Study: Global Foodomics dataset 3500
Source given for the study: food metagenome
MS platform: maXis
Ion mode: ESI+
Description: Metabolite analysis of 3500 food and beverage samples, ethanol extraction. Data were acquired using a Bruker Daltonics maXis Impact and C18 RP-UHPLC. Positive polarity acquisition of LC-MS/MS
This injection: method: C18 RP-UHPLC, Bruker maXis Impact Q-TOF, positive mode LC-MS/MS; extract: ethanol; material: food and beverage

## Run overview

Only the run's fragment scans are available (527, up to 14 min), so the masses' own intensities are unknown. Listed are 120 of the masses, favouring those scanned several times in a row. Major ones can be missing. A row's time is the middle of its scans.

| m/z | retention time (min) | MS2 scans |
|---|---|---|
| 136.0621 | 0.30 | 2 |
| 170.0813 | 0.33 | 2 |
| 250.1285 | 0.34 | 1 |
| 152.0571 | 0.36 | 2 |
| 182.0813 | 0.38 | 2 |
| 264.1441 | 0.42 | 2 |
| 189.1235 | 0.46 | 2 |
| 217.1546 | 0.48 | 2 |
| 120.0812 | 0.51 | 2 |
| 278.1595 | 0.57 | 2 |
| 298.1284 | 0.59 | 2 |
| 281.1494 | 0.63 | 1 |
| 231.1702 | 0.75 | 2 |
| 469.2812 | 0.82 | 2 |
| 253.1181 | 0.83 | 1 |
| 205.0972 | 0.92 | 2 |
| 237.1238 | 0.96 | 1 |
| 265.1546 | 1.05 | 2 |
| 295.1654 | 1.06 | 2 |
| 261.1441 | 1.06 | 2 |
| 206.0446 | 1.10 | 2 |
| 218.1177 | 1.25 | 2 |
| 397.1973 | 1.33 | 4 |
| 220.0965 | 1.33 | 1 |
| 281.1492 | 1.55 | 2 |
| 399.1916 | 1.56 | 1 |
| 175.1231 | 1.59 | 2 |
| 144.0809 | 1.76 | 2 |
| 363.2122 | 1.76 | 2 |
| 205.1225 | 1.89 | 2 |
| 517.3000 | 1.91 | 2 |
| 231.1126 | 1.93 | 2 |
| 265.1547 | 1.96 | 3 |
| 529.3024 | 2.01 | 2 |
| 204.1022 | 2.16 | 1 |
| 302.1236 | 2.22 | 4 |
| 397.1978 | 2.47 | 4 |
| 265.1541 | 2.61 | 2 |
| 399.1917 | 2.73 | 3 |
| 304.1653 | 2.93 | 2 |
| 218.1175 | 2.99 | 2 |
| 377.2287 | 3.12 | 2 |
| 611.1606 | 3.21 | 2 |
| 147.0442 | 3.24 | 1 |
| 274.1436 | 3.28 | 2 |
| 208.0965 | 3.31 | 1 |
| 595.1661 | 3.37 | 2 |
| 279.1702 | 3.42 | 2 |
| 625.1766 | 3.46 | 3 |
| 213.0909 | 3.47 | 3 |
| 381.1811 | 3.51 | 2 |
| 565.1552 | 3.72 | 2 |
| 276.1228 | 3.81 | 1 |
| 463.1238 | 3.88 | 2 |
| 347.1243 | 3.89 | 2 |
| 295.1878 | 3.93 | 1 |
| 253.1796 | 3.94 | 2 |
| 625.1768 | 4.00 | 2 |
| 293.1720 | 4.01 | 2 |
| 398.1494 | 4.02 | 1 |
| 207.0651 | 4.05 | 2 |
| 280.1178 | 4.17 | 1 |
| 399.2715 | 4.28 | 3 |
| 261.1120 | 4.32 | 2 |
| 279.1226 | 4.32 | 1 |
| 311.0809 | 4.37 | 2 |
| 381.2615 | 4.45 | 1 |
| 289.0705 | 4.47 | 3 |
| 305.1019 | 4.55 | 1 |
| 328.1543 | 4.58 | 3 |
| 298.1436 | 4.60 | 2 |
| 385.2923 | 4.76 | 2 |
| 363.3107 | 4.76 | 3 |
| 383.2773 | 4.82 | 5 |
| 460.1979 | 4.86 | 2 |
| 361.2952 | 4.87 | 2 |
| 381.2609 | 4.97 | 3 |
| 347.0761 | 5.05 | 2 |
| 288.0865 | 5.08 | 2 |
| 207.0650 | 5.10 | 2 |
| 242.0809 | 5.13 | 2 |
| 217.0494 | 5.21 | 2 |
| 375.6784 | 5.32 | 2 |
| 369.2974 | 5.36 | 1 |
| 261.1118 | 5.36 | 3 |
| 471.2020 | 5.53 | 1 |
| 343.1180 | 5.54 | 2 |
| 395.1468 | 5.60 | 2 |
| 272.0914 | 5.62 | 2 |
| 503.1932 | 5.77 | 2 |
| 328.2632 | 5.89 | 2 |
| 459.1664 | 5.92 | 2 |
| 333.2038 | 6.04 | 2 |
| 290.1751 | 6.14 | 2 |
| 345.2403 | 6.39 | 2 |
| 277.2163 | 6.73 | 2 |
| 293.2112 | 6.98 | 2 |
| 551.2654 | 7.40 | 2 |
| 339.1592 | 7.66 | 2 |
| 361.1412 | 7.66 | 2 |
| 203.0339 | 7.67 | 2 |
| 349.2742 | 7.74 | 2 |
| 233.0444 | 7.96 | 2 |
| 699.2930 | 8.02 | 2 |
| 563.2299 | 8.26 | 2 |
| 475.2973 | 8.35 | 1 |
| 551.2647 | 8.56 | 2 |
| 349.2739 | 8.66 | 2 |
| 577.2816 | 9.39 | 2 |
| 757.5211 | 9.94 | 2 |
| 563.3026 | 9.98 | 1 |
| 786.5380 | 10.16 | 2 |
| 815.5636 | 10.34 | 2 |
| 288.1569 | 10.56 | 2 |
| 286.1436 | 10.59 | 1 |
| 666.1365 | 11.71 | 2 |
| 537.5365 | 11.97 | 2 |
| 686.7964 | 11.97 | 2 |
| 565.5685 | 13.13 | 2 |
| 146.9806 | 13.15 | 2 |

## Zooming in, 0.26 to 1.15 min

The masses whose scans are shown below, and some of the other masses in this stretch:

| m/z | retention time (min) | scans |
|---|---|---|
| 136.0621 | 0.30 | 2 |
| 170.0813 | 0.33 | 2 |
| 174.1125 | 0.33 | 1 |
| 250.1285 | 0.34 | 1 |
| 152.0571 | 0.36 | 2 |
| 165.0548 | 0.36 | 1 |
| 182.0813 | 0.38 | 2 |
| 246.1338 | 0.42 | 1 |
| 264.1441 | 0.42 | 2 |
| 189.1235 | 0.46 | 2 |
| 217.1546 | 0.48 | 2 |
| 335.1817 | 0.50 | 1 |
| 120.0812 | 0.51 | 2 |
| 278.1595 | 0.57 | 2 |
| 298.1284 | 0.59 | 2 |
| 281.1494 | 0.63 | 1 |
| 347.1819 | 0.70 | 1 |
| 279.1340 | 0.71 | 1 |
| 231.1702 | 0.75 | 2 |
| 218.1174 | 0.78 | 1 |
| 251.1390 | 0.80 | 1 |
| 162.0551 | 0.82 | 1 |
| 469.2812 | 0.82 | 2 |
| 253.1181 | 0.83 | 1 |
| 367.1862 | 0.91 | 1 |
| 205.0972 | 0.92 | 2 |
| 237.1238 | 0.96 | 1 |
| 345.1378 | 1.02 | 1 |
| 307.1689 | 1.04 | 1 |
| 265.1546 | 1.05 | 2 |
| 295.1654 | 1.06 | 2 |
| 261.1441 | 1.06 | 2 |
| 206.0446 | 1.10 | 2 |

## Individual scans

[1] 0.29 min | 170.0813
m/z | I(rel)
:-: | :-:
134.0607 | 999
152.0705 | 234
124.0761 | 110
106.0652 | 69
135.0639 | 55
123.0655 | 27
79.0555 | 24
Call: pyridoxine, C8H11NO3, [M+H]+, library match (level 2). SMILES Cc1ncc(CO)c(CO)c1O Regioisomers cannot be ruled out by MS2.

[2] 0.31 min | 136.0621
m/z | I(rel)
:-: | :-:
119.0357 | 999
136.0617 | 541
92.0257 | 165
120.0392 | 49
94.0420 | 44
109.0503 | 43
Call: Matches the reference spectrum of Adenine. Formula C5H5N5, ion [M+H]+, structure Nc1ncnc2[nH]cnc12. A positional isomer or stereoisomer could give the same spectrum.

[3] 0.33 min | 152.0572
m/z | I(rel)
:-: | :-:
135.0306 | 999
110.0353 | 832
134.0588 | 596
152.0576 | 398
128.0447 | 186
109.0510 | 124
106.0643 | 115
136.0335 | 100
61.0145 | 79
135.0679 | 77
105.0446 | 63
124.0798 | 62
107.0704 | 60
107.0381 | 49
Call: Composition C5H6N5O+; not identified further. This scan alone may not settle the call.

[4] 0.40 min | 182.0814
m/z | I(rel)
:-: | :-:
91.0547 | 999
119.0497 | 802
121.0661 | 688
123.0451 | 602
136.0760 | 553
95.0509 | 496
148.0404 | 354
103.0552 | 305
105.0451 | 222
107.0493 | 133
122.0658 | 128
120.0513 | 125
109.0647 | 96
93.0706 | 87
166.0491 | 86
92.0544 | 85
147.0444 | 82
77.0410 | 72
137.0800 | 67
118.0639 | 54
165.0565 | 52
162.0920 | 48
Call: [M+H]+ of C9H11NO3, probably Tyrosine, NC(Cc1ccc(O)cc1)C(=O)O. This scan alone may not settle the call.
Structure candidates for C9H11NO3 [M+H]+, most likely first: 84% Tyrosine, NC(Cc1ccc(O)cc1)C(=O)O; 16% not listed

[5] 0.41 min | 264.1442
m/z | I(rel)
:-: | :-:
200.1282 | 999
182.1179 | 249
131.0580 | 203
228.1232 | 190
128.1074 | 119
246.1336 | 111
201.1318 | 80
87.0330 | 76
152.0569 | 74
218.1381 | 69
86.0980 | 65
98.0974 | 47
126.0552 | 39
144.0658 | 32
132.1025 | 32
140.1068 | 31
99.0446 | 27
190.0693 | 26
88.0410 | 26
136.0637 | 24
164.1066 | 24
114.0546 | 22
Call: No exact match. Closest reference: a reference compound, CC(C)(C)C(N)C(=O)OCC(=O)C(O)C(O)C(O)CO ([M+H]+ 294.1547), shifted by -30.0106 (-CH2O). That gives C11H21NO6 ([M+H]+). The formula is firmer than the structure.

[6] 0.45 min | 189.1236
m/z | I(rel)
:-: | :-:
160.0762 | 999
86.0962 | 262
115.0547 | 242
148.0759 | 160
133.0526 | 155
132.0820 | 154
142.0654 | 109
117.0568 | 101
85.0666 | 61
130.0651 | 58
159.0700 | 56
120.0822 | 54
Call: Ion C8H17N2O3+, likely [M+H]+ of C8H16N2O3; structure open. Much of the strong signal is not assigned to this ion.

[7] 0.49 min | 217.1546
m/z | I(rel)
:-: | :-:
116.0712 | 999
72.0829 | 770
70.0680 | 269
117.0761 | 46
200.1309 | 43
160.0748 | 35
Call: Composition C10H21N2O3+; not identified further. This scan alone may not settle the call. Much of the strong signal is not assigned to this ion.

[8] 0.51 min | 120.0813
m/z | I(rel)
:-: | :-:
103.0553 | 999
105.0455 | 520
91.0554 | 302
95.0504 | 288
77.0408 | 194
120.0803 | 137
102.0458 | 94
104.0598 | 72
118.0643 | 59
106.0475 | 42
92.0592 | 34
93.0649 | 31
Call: Composition C8H10N+; not identified further. This scan alone may not settle the call.

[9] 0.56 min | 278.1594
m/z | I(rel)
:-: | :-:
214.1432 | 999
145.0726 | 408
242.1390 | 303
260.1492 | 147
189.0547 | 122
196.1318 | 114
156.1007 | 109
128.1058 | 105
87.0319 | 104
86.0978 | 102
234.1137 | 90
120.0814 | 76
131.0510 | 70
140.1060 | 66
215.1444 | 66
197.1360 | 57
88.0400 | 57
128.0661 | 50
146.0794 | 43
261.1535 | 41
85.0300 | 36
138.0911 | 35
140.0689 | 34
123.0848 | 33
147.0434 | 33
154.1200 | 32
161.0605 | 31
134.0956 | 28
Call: Ion formula probably C12H24NO6+. Another ion of the same compound would help confirm this.

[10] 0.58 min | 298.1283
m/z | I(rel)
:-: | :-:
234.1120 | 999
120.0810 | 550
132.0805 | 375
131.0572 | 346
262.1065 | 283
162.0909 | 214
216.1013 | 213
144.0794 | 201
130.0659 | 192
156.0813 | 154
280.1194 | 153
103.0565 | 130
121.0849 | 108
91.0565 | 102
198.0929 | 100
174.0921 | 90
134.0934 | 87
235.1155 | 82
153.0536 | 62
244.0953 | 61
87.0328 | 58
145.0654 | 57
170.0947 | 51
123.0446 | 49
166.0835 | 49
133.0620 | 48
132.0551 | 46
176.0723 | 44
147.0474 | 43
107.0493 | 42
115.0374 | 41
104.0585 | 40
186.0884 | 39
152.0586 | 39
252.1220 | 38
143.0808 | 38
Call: Ion C14H20NO6+, likely [M+H]+ of C14H19NO6; structure open.
Structure candidates for C14H19NO6 [M+H]+, most likely first: 28% O=C(O)C(Cc1ccccc1)NCC1(O)OCC(O)C1O; 5% O=CC(NC(Cc1ccccc1)C(=O)O)C(O)C(O)CO (in silico); 3% O=C(O)C(Cc1ccccc1)N=CC(O)C(O)C(O)CO (in silico); 64% not listed

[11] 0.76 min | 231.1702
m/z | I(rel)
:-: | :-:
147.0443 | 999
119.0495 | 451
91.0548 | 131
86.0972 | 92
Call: Composition C11H23N2O3+; not identified further. This scan alone may not settle the call. Much of the strong signal is not assigned to this ion.

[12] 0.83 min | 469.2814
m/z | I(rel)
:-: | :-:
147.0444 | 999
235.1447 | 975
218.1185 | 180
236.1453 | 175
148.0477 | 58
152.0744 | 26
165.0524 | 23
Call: Composition C26H37N4O4+; not identified further.

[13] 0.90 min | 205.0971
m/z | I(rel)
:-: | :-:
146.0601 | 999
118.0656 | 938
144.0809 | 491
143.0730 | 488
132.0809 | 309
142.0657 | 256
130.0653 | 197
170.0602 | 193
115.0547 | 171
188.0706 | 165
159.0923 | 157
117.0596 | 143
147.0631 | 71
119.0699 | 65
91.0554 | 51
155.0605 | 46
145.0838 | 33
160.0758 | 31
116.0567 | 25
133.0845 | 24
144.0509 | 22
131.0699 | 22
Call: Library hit: Tryptophan; C11H12N2O2; [M+H]+; NC(Cc1c[nH]c2ccccc12)C(=O)O.

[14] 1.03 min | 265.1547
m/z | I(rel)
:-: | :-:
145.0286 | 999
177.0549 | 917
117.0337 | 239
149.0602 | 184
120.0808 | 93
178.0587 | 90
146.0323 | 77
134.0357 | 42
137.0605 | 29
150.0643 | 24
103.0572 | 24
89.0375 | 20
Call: [M+H]+ of C14H20N2O3. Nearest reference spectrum Feruloylputrescine, COc1cc(C=CC(=O)NCCCCN)ccc1O; the fit is partial, so an isomer is as likely.

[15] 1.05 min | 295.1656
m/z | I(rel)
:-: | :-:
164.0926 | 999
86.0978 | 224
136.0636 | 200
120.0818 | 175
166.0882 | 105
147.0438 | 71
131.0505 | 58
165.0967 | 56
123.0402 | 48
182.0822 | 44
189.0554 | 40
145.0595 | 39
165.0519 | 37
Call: [M+H]+ of C15H22N2O4; a weak lead is H-Leu-Tyr-OH, CC(C)CC(N)C(=O)NC(Cc1ccc(O)cc1)C(=O)O or something close to it. Likely class: Carboxylic acids and derivatives. This scan alone may not settle the call.

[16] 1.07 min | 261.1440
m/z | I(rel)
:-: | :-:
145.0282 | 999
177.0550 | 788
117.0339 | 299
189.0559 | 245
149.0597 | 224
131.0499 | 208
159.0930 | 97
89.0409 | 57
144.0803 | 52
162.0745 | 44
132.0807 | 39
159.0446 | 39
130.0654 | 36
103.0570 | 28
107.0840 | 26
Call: Ion formula probably C11H21N2O5+. This scan alone may not settle the call. Much of the strong signal is not assigned to this ion.

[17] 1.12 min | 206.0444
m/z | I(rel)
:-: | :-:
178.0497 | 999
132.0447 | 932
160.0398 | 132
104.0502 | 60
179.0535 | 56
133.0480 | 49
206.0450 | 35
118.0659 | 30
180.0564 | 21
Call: [M+H]+ of xanthurenic acid (C10H7NO4); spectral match. O=C(O)c1cc(=O)c2cccc(O)c2[nH]1 Stereochemistry is not determined.

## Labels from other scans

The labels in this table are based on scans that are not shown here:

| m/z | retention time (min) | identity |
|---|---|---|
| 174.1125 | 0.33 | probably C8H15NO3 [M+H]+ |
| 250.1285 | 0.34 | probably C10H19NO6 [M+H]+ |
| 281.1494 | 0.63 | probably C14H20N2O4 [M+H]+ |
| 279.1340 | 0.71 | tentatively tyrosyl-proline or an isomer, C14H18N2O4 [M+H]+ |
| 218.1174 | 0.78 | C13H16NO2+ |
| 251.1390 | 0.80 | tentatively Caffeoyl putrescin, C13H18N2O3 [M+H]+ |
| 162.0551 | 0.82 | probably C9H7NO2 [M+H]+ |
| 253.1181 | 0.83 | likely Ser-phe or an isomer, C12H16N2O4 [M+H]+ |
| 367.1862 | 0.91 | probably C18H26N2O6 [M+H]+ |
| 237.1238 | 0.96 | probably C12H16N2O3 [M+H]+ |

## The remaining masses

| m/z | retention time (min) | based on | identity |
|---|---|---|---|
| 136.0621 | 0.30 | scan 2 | putatively Adenine, C5H5N5 [M+H]+ |
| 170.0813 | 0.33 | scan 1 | putatively pyridoxine, C8H11NO3 [M+H]+ |
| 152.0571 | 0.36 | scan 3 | probably C5H6N5O+ |
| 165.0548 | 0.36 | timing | probably [M+H-NH3]+ of the molecule that gives 182.0813 (likely Tyrosine) |
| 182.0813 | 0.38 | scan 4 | likely Tyrosine, C9H11NO3 [M+H]+ |
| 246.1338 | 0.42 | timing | probably [M+H-H2O]+ of the molecule that gives 264.1441 (C11H21NO6) |
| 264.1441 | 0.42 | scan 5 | probably C11H21NO6 [M+H]+ |
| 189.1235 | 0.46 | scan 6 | probably C8H16N2O3 [M+H]+ (the spectrum may be mixed) |
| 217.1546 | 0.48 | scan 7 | probably C10H21N2O3+ (the spectrum may be mixed) |
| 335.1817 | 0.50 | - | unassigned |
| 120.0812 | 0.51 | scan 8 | probably C8H10N+ |
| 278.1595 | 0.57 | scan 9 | tentatively C12H24NO6+ |
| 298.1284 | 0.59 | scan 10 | probably C14H19NO6 [M+H]+ |
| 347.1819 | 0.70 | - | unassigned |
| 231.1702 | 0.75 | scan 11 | probably C11H23N2O3+ (the spectrum may be mixed) |
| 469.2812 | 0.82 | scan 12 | C26H37N4O4+ |
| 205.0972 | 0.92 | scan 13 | putatively Tryptophan, C11H12N2O2 [M+H]+ |
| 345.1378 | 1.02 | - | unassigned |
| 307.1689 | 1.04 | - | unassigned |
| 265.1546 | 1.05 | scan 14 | tentatively Feruloylputrescine or an isomer, C14H20N2O3 [M+H]+ |
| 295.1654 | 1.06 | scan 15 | tentatively H-Leu-Tyr-OH or an isomer, C15H22N2O4 [M+H]+ |
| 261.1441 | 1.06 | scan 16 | tentatively C11H21N2O5+ (the spectrum may be mixed) |
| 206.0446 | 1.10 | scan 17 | putatively xanthurenic acid, C10H7NO4 [M+H]+ |

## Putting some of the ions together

- At 0.38 min, 2 masses probably come from one molecule, likely Tyrosine (C9H11NO3): 182.0813 [M+H]+ and 165.0548 [M+H-NH3]+.
- At 0.42 min, 2 masses probably come from one molecule, C11H21NO6: 264.1441 [M+H]+ and 246.1338 [M+H-H2O]+.